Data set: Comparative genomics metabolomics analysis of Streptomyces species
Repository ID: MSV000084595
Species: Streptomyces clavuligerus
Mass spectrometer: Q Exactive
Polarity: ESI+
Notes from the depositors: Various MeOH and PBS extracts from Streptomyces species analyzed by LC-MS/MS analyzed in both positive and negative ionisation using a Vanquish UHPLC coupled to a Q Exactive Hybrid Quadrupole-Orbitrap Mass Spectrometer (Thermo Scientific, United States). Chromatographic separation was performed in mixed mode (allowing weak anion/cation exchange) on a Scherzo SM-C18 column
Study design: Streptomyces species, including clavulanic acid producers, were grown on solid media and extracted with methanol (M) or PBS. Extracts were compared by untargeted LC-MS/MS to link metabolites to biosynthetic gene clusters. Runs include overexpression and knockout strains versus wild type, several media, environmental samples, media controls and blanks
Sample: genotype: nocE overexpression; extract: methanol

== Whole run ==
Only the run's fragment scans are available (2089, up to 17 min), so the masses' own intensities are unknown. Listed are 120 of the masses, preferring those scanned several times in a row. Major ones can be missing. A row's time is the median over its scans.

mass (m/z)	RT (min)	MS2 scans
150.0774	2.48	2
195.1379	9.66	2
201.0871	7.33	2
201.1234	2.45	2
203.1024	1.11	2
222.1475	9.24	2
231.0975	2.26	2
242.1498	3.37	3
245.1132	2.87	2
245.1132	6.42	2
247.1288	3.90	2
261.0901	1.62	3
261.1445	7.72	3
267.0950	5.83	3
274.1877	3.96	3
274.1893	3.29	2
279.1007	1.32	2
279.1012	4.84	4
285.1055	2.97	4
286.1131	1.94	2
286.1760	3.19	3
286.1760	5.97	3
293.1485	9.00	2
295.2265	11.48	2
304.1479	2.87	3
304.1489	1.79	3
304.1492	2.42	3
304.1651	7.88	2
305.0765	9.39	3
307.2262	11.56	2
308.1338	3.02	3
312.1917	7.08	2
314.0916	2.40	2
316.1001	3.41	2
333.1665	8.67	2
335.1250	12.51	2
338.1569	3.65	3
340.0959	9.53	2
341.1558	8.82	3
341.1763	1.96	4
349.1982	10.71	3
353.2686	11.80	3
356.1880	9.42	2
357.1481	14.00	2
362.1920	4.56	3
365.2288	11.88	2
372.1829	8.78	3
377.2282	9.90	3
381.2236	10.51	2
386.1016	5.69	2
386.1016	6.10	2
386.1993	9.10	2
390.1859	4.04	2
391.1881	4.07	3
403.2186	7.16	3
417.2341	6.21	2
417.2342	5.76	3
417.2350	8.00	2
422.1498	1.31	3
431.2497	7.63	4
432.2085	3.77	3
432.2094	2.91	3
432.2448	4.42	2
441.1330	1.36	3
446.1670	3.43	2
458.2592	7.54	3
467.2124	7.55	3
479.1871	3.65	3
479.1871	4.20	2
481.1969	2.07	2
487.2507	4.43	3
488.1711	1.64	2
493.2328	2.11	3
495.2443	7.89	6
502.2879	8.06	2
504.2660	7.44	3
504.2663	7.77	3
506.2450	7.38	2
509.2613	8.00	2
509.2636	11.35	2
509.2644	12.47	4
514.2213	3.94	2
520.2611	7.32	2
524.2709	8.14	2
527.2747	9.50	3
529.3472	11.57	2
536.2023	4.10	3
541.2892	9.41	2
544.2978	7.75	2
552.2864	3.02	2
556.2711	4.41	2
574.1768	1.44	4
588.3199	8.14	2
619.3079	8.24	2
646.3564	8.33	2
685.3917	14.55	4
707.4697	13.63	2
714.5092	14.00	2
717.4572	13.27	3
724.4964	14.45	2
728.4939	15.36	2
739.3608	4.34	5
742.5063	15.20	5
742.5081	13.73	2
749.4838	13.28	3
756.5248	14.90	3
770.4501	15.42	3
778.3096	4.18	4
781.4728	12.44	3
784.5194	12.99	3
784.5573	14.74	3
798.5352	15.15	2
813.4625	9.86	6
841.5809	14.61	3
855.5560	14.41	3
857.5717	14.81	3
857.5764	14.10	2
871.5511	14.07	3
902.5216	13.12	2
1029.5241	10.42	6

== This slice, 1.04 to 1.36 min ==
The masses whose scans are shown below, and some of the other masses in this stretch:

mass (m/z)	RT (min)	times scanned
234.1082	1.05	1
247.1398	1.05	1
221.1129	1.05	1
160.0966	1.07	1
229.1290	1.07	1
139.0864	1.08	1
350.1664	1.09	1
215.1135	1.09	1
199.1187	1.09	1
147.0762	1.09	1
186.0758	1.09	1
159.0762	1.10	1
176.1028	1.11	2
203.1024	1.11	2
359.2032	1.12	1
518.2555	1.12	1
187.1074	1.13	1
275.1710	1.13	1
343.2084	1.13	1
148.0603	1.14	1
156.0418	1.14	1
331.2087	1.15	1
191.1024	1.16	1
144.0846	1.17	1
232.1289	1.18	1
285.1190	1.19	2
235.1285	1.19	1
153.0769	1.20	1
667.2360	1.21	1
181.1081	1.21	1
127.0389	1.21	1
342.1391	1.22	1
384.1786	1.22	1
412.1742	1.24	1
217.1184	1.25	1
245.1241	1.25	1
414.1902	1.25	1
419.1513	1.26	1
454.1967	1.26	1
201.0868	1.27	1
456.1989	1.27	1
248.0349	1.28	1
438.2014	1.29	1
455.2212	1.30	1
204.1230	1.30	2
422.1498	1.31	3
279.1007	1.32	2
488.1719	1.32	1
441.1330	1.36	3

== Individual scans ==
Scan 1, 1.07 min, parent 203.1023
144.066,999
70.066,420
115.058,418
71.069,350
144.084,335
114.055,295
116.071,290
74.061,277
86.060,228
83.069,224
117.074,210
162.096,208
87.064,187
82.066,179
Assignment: Best ion formula, uncertain: C8H15N2O4+.
Annotated peaks: 70.066: C4H8N+; 74.061: C3H8NO+; 82.066: C5H8N+; 86.060: C4H8NO+; 114.055: C5H8NO2+ (C3H7NO2 lost); 116.071: C5H10NO2+ (C3H5NO2 lost); 144.066: C6H10NO3+ (C2H5NO lost)

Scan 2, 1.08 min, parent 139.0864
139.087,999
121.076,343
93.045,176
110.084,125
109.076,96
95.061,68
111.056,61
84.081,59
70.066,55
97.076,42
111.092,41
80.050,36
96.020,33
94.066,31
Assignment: The ion is C7H11N2O+.
Annotated peaks: 70.066: C4H8N+ (C3H3NO lost); 80.050: C5H6N+ (C2H5NO lost); 84.081: C5H10N+ (C2HNO lost); 93.045: C5H5N2+ (C2H6O lost); 94.066: C6H8N+ (CH3NO lost); 95.061: C5H7N2+ (C2H4O lost); 97.076: C5H9N2+ (C2H2O lost); 109.076: C6H9N2+ (CH2O lost); 111.056: C5H7N2O+ (C2H4 lost); 111.092: C6H11N2+ (CO lost); 121.076: C7H9N2+ (H2O lost); 139.087: C7H11N2O+ (precursor)

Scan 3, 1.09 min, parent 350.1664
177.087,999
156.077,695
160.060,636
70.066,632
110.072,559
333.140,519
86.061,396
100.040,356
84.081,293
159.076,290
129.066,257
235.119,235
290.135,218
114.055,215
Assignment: [M+H]+ of C12H23N5O7, probably N=C(N)NCC(O)CC(NCCNC(CC(=O)O)C(=O)O)C(=O)O. Likely class: Carboxylic acids and derivatives.
Annotated peaks: 70.066: C4H8N+; 84.081: C5H10N+; 86.061: C4H8NO+; 100.040: C4H6NO2+; 110.072: C5H8N3+; 114.055: C5H8NO2+; 129.066: C5H9N2O2+; 156.077: C6H10N3O2+; 159.076: C6H11N2O3+; 160.060: C6H10NO4+ (*CCNC(CC(=O)O)C(=O)O); 177.087: C6H13N2O4+ (*NCCNC(CC(=O)O)C(=O)O); 290.135: C11H20N3O6+ (CH4N2O lost); 333.140: C12H21N4O7+ (NH3 lost)
Ranked candidates for C12H23N5O7 [M+H]+: N=C(N)NCC(O)CC(NCCNC(CC(=O)O)C(=O)O)C(=O)O 0.71; not listed 0.29

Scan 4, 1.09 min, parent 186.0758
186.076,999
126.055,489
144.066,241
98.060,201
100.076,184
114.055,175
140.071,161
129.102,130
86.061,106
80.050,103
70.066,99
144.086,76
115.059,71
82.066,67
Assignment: The ion is C8H12NO4+.
Annotated peaks: 70.066: C4H8N+; 80.050: C5H6N+; 82.066: C5H8N+; 86.061: C4H8NO+; 98.060: C5H8NO+ (C3H4O3 lost); 100.076: C5H10NO+ (C3H2O3 lost); 114.055: C5H8NO2+ (C3H4O2 lost); 126.055: C6H8NO2+ (C2H4O2 lost); 140.071: C7H10NO2+ (CH2O2 lost); 144.066: C6H10NO3+ (C2H2O lost); 186.076: C8H12NO4+ (precursor)

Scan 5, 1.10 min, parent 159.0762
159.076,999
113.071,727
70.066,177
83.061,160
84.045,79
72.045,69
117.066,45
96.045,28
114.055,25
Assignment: [M+H]+ of 5-hydroxyectoine (C6H10N2O3); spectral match. O=C(O)C1N=C(C)NCC1O. Belongs to Carboxylic acids and derivatives.
Annotated peaks: 72.045: C3H6NO+ (C3H5NO2 lost); 83.061: C4H7N2+ (C2H4O3 lost); 84.045: C4H6NO+ (C2H5NO2 lost); 96.045: C5H6NO+ (CH5NO2 lost); 113.071: C5H9N2O+ (CH2O2 lost); 117.066: C4H9N2O2+ (C2H2O lost); 159.076: C6H11N2O3+ (precursor)

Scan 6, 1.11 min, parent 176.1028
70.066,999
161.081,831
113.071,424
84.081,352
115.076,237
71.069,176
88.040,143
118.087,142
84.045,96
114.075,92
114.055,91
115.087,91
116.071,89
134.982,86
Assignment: [M+H]+ of C6H13N3O3; a weak lead is Citrulline, NC(=O)NCCCC(N)C(=O)O or something close to it. Likely class: Carboxylic acids and derivatives.
Annotated peaks: 70.066: C4H8N+; 84.045: C4H6NO+ (C2H8N2O2 lost); 84.081: C5H10N+ (CH4N2O3 lost); 88.040: C3H6NO2+ (C3H8N2O lost); 113.071: C5H9N2O+ (CH5NO2 lost); 114.055: C5H8NO2+ (CH6N2O lost); 115.087: C5H11N2O+ (CH3NO2 lost); 116.071: C5H10NO2+ (CH4N2O lost); 118.087: C5H12NO2+ (CH2N2O lost)
Ranked candidates for C6H13N3O3 [M+H]+: Citrulline, NC(=O)NCCCC(N)C(=O)O 0.26; not listed 0.74

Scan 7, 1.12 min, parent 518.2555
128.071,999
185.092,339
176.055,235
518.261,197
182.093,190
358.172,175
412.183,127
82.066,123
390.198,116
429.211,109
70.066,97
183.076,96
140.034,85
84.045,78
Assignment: Low-mass fragments fit 140.034 C6H6NO3+, 128.071 C6H10NO2+, 84.045 C4H6NO+, 82.066 C5H8N+, 70.066 C4H8N+. Ranked ion formulas (unconfirmed): C19H40N3O13+, score 0.10. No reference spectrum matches.

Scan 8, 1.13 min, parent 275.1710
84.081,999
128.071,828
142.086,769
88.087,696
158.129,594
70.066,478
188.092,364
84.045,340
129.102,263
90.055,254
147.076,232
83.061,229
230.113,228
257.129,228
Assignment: Losses from the precursor: C2H7N to 230.113. Ranked ion formulas (unconfirmed): C11H23N4O4+, score 0.56. If C11H23N4O4+: peaks explained: 230.113 C9H16N3O4+, 188.092 C8H14NO4+, 158.129 C7H16N3O+, 147.076 C5H11N2O3+, 142.086 C7H12NO2+, 129.102 C6H13N2O+, 128.071 C6H10NO2+, 90.055 C3H8NO2+, 88.087 C3H10N3+, 84.081 C5H10N+, 84.045 C4H6NO+, 83.061 C4H7N2+, 70.066 C4H8N+. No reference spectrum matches.

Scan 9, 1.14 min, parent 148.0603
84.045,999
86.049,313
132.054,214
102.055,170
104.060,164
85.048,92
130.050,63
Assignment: [M+H]+ of C5H9NO4, probably glutamic acid, NC(CCC(=O)O)C(=O)O. Likely class: Carboxylic acids and derivatives.
Annotated peaks: 84.045: C4H6NO+ (CH2O2 + H2O lost); 102.055: C4H8NO2+ (CH2O2 lost); 130.050: C5H8NO3+ (H2O lost)
Ranked candidates for C5H9NO4 [M+H]+: glutamic acid, NC(CCC(=O)O)C(=O)O 0.84; not listed 0.16

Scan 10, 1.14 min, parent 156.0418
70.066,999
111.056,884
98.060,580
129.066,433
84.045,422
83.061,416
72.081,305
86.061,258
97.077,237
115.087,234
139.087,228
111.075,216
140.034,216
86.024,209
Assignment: Low-mass fragments fit 86.024 C3H4NO2+, 84.045 C4H6NO+, 72.081 C4H10N+. No confident formula. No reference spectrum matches.

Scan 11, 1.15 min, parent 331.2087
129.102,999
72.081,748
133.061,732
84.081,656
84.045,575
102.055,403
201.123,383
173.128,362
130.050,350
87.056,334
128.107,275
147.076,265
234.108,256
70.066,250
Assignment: Low-mass fragments fit 173.128 C8H17N2O2+, 130.050 C5H8NO3+, 129.102 C6H13N2O+, 128.107 C7H14NO+, 102.055 C4H8NO2+, 87.056 C3H7N2O+, 84.081 C5H10N+, 84.045 C4H6NO+, 72.081 C4H10N+, 70.066 C4H8N+. Ranked ion formulas (unconfirmed): C13H27N6O4+, score 0.23. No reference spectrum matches.

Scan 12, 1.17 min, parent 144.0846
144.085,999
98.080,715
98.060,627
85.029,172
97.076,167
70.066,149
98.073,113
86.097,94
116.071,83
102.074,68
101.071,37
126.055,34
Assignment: Losses from the precursor: CH2O2 to 98.080. Low-mass fragments fit 86.097 C5H12N+, 70.066 C4H8N+. No confident formula. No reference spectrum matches.

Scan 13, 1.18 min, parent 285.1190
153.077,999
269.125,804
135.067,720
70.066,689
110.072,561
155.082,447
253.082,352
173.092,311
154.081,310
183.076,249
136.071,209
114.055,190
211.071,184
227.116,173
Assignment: Ion C11H17N4O5+, likely [M+H]+ of C11H16N4O5; structure open.
Annotated peaks: 70.066: C4H8N+; 110.072: C5H8N3+; 114.055: C5H8NO2+; 135.067: C6H7N4+; 153.077: C6H9N4O+; 155.082: C7H11N2O2+; 173.092: C7H13N2O3+; 183.076: C8H11N2O3+; 211.071: C9H11N2O4+ (C2H6N2O lost)
Ranked candidates for C11H16N4O5 [M+H]+: coformycin, OCC1OC(n2cnc3c2NC=NCC3O)C(O)C1O 0.24; not listed 0.76

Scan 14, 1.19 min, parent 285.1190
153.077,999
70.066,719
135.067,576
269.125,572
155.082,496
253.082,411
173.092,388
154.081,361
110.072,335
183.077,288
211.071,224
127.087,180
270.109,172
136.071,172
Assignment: Ion C11H17N4O5+, likely [M+H]+ of C11H16N4O5; structure open.
Annotated peaks: 70.066: C4H8N+; 110.072: C5H8N3+; 127.087: C6H11N2O+; 135.067: C6H7N4+; 153.077: C6H9N4O+; 155.082: C7H11N2O2+; 173.092: C7H13N2O3+; 183.077: C8H11N2O3+; 211.071: C9H11N2O4+ (C2H6N2O lost)
Ranked candidates for C11H16N4O5 [M+H]+: coformycin, OCC1OC(n2cnc3c2NC=NCC3O)C(O)C1O 0.24; not listed 0.76

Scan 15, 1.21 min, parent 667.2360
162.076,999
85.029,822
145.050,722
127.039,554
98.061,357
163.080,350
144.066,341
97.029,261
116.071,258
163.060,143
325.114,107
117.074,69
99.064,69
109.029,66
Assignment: Low-mass fragments fit 163.060 C6H11O5+, 145.050 C6H9O4+, 144.066 C6H10NO3+, 127.039 C6H7O3+, 116.071 C5H10NO2+, 109.029 C6H5O2+, 98.061 C5H8NO+, 97.029 C5H5O2+, 85.029 C4H5O2+. No confident formula. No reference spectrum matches.

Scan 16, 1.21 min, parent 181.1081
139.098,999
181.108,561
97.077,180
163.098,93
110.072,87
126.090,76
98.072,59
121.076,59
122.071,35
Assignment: Ion C8H13N4O+, likely [M+H]+ of C8H12N4O; structure open.
Annotated peaks: 97.077: C5H9N2+ (C3H4N2O lost); 98.072: C4H8N3+ (C4H5NO lost); 110.072: C5H8N3+ (C3H5NO lost); 121.076: C7H9N2+ (CH4N2O lost); 139.098: C6H11N4+ (C2H2O lost); 163.098: C8H11N4+ (H2O lost); 181.108: C8H13N4O+ (precursor)

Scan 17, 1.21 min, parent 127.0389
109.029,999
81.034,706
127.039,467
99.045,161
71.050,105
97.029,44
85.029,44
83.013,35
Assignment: The ion is C6H7O3+.
Annotated peaks: 71.050: C4H7O+ (C2O2 lost); 81.034: C5H5O+ (CH2O2 lost); 85.029: C4H5O2+ (C2H2O lost); 97.029: C5H5O2+ (CH2O lost); 99.045: C5H7O2+ (CO lost); 109.029: C6H5O2+ (H2O lost); 127.039: C6H7O3+ (precursor)

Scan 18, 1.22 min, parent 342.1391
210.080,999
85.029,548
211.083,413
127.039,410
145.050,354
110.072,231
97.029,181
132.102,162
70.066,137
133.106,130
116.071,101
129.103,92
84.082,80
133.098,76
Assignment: Ion C12H24NO10+, likely [M+NH4]+ of C12H20O10; structure open.
Annotated peaks: 85.029: C4H5O2+; 97.029: C5H5O2+; 127.039: C6H7O3+; 145.050: C6H9O4+
Ranked candidates for C12H20O10 [M+NH4]+: OCC1OC(OC2(CO)OC3COC2C3O)C(O)C(O)C1O 0.05; OCC1OC(OC2C3COC(O3)C(O)C2O)C(O)C(O)C1O 0.05; OCC1OC2OC3C(OC(CO)C(O)C3O)OC2C(O)C1O 0.04; not listed 0.86

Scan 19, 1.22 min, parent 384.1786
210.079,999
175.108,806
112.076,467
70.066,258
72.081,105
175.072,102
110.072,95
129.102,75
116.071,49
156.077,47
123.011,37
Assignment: Low-mass fragments fit 129.102 C6H13N2O+, 112.076 C6H10NO+, 110.072 C5H8N3+, 72.081 C4H10N+, 70.066 C4H8N+. No confident formula. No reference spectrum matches.

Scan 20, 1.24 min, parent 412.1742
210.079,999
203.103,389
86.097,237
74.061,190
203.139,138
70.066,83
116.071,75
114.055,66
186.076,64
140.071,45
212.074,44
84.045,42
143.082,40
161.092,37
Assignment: Low-mass fragments fit 116.071 C5H10NO2+, 114.055 C5H8NO2+, 86.097 C5H12N+, 74.061 C3H8NO+, 70.066 C4H8N+. No confident formula. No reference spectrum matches.

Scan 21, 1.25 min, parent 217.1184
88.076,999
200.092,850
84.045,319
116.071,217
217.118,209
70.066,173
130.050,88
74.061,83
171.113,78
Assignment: [M+H]+ of C9H16N2O4; best candidate, uncertain: 2-amino-5-morpholin-4-yl-5-oxopentanoic acid, NC(CCC(=O)N1CCOCC1)C(=O)O. Likely class: Carboxylic acids and derivatives.
Annotated peaks: 70.066: C4H8N+; 74.061: C3H8NO+; 84.045: C4H6NO+; 88.076: C4H10NO+; 116.071: C5H10NO2+; 130.050: C5H8NO3+ (C4H9NO lost); 171.113: C8H15N2O2+ (CH2O2 lost); 200.092: C9H14NO4+ (NH3 lost); 217.118: C9H17N2O4+ (precursor)
Ranked candidates for C9H16N2O4 [M+H]+: 2-amino-5-morpholin-4-yl-5-oxopentanoic acid, NC(CCC(=O)N1CCOCC1)C(=O)O 0.64; not listed 0.36

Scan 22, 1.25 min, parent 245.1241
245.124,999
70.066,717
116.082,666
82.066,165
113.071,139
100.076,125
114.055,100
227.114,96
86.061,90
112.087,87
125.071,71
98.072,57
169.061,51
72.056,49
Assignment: The ion is C9H17N4O4+.
Annotated peaks: 70.066: C4H8N+; 82.066: C5H8N+; 86.061: C4H8NO+; 98.072: C4H8N3+; 100.076: C5H10NO+; 112.087: C5H10N3+; 113.071: C5H9N2O+; 114.055: C5H8NO2+; 116.082: C4H10N3O+; 125.071: C6H9N2O+; 169.061: C7H9N2O3+ (C2H8N2O lost); 227.114: C9H15N4O3+ (H2O lost); 245.124: C9H17N4O4+ (precursor)

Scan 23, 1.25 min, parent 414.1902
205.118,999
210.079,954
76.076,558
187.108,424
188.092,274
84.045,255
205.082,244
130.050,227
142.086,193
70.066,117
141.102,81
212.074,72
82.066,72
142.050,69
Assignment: Low-mass fragments fit 142.086 C7H12NO2+, 142.050 C6H8NO3+, 141.102 C7H13N2O+, 130.050 C5H8NO3+, 84.045 C4H6NO+, 82.066 C5H8N+, 76.076 C3H10NO+, 70.066 C4H8N+. No confident formula. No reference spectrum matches.

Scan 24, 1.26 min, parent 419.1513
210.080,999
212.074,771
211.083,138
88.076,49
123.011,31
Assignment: The ion is C14H31N2O8S2+. Likely class: Oxazinanes.
Annotated peaks: 88.076: C4H10NO+; 210.080: C7H16NO4S+; 212.074: C10H14NO2S+

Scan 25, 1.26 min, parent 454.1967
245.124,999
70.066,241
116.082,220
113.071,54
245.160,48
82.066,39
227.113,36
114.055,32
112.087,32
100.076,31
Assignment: Low-mass fragments fit 116.082 C4H10N3O+, 113.071 C5H9N2O+, 70.066 C4H8N+. No confident formula. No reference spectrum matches.

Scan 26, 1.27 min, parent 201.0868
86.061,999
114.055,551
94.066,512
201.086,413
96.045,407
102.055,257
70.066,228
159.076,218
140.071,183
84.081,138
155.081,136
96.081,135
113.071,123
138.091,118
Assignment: The ion is C8H13N2O4+.
Annotated peaks: 70.066: C4H8N+; 84.081: C5H10N+; 86.061: C4H8NO+; 94.066: C6H8N+; 96.045: C5H6NO+; 96.081: C6H10N+; 102.055: C4H8NO2+ (C4H5NO2 lost); 113.071: C5H9N2O+ (C3H4O3 lost); 114.055: C5H8NO2+ (C3H5NO2 lost); 140.071: C7H10NO2+ (CH3NO2 lost); 155.081: C7H11N2O2+ (CH2O2 lost); 159.076: C6H11N2O3+ (C2H2O lost); 201.086: C8H13N2O4+ (precursor)
Ranked candidates for C8H12N2O4 [M+H]+: NC(CC1CN2C(=O)CC2O1)C(=O)O 0.16; not listed 0.84

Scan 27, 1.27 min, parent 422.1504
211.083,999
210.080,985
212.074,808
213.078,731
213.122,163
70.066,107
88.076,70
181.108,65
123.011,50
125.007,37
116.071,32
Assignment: Low-mass fragments fit 88.076 C4H10NO+, 70.066 C4H8N+. No confident formula. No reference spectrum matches.

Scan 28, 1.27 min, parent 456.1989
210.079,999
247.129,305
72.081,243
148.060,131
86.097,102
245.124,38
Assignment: Low-mass fragments fit 86.097 C5H12N+, 72.081 C4H10N+. No confident formula. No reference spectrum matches.

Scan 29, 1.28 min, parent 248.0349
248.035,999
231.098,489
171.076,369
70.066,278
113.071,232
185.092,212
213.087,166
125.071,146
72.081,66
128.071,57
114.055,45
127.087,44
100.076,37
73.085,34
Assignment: Low-mass fragments fit 128.071 C6H10NO2+, 125.071 C6H9N2O+, 114.055 C5H8NO2+, 113.071 C5H9N2O+, 100.076 C5H10NO+, 70.066 C4H8N+. No confident formula. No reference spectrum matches.

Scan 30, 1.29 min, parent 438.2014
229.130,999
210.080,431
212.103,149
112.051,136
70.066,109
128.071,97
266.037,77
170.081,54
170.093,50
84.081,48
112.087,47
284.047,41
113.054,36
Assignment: Low-mass fragments fit 128.071 C6H10NO2+, 112.051 C4H6N3O+, 70.066 C4H8N+. Ranked ion formulas (unconfirmed): C16H32N5O7S+, score 0.14. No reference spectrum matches.

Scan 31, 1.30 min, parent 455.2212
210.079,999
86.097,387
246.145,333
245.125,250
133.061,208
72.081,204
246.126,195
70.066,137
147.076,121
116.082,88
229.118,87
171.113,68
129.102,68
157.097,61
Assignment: Low-mass fragments fit 171.113 C8H15N2O2+, 157.097 C7H13N2O2+, 147.076 C5H11N2O3+, 129.102 C6H13N2O+, 116.082 C4H10N3O+, 86.097 C5H12N+, 72.081 C4H10N+, 70.066 C4H8N+. No confident formula. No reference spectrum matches.

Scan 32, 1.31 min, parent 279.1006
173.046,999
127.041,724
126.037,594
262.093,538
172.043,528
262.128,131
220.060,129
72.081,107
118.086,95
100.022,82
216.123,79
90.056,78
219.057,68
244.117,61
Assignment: Low-mass fragments fit 118.086 C5H12NO2+, 90.056 C3H8NO2+, 72.081 C4H10N+. No confident formula. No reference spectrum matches.

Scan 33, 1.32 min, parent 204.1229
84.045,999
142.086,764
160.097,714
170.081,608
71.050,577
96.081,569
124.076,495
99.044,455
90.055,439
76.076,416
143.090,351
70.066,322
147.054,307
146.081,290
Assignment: The ion is C9H18NO4+. Likely class: Carboxylic acids and derivatives.
Annotated peaks: 70.066: C4H8N+; 71.050: C4H7O+; 76.076: C3H10NO+; 84.045: C4H6NO+; 90.055: C3H8NO2+; 96.081: C6H10N+; 99.044: C5H7O2+; 124.076: C7H10NO+; 142.086: C7H12NO2+ (C2H6O2 lost); 146.081: C6H12NO3+ (C3H6O lost); 160.097: C7H14NO3+ (C2H4O lost); 170.081: C8H12NO3+

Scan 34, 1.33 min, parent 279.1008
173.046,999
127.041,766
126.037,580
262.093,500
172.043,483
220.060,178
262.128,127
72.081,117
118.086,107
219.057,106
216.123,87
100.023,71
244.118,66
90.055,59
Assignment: Low-mass fragments fit 118.086 C5H12NO2+, 90.055 C3H8NO2+, 72.081 C4H10N+. No confident formula. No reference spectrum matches.

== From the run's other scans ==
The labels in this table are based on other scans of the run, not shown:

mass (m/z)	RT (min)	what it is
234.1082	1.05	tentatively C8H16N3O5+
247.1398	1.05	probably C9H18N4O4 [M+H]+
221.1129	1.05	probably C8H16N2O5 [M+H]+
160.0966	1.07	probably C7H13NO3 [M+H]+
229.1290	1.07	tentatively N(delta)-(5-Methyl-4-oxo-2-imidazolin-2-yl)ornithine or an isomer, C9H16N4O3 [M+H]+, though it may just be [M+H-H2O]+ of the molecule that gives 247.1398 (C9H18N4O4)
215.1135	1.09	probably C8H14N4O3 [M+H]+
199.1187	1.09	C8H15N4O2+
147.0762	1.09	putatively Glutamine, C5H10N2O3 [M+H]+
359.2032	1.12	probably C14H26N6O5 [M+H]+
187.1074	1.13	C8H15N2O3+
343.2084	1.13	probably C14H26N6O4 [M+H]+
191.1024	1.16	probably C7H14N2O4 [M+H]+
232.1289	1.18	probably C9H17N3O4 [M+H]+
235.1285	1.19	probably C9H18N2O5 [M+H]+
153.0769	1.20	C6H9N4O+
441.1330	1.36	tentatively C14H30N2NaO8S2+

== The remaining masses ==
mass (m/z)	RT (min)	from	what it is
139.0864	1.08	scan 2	C7H11N2O+
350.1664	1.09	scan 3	likely N=C(N)NCC(O)CC(NCCNC(CC(=O)O)C(=O)O)C(=O)O, C12H23N5O7 [M+H]+
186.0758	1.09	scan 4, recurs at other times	C8H12NO4+ (perhaps background, or a peak's tail)
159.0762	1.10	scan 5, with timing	putatively 5-hydroxyectoine, C6H10N2O3 [M+H]+, though it may just be [M+H-NH3]+ of the molecule that gives 176.1028 (tentatively Citrulline or an isomer)
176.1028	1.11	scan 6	tentatively Citrulline or an isomer, C6H13N3O3 [M+H]+
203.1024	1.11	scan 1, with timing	probably [M+H-H2O]+ of the molecule that gives 221.1129 (C8H16N2O5)
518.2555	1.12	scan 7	unknown
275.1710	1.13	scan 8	unknown
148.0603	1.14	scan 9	likely glutamic acid, C5H9NO4 [M+H]+
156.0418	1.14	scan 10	unknown
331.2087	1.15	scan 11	unknown
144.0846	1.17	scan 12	unknown
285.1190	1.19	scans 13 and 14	probably C11H16N4O5 [M+H]+
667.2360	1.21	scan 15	unknown
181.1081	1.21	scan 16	probably C8H12N4O [M+H]+
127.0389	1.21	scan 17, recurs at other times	C6H7O3+ (perhaps background, or a peak's tail)
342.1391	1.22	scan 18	probably C12H20O10 [M+NH4]+
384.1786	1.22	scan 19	unknown
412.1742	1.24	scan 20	unknown
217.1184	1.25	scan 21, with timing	tentatively 2-amino-5-morpholin-4-yl-5-oxopentanoic acid, C9H16N2O4 [M+H]+, though it may just be [M+H-H2O]+ of the molecule that gives 235.1285 (C9H18N2O5)
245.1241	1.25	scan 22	C9H17N4O4+
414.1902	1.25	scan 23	unknown
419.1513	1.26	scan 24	C14H31N2O8S2+
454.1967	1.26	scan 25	unknown
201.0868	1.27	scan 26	C8H13N2O4+
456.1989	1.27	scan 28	unknown
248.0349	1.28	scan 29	unknown
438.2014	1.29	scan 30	unknown
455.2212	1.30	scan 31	unknown
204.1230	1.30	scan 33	C9H18NO4+
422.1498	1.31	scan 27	unknown
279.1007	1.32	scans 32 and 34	unknown
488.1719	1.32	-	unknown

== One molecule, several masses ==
- At 1.05 min, 2 masses probably come from one molecule, C8H16N2O5: 221.1129 [M+H]+ and 203.1024 [M+H-H2O]+.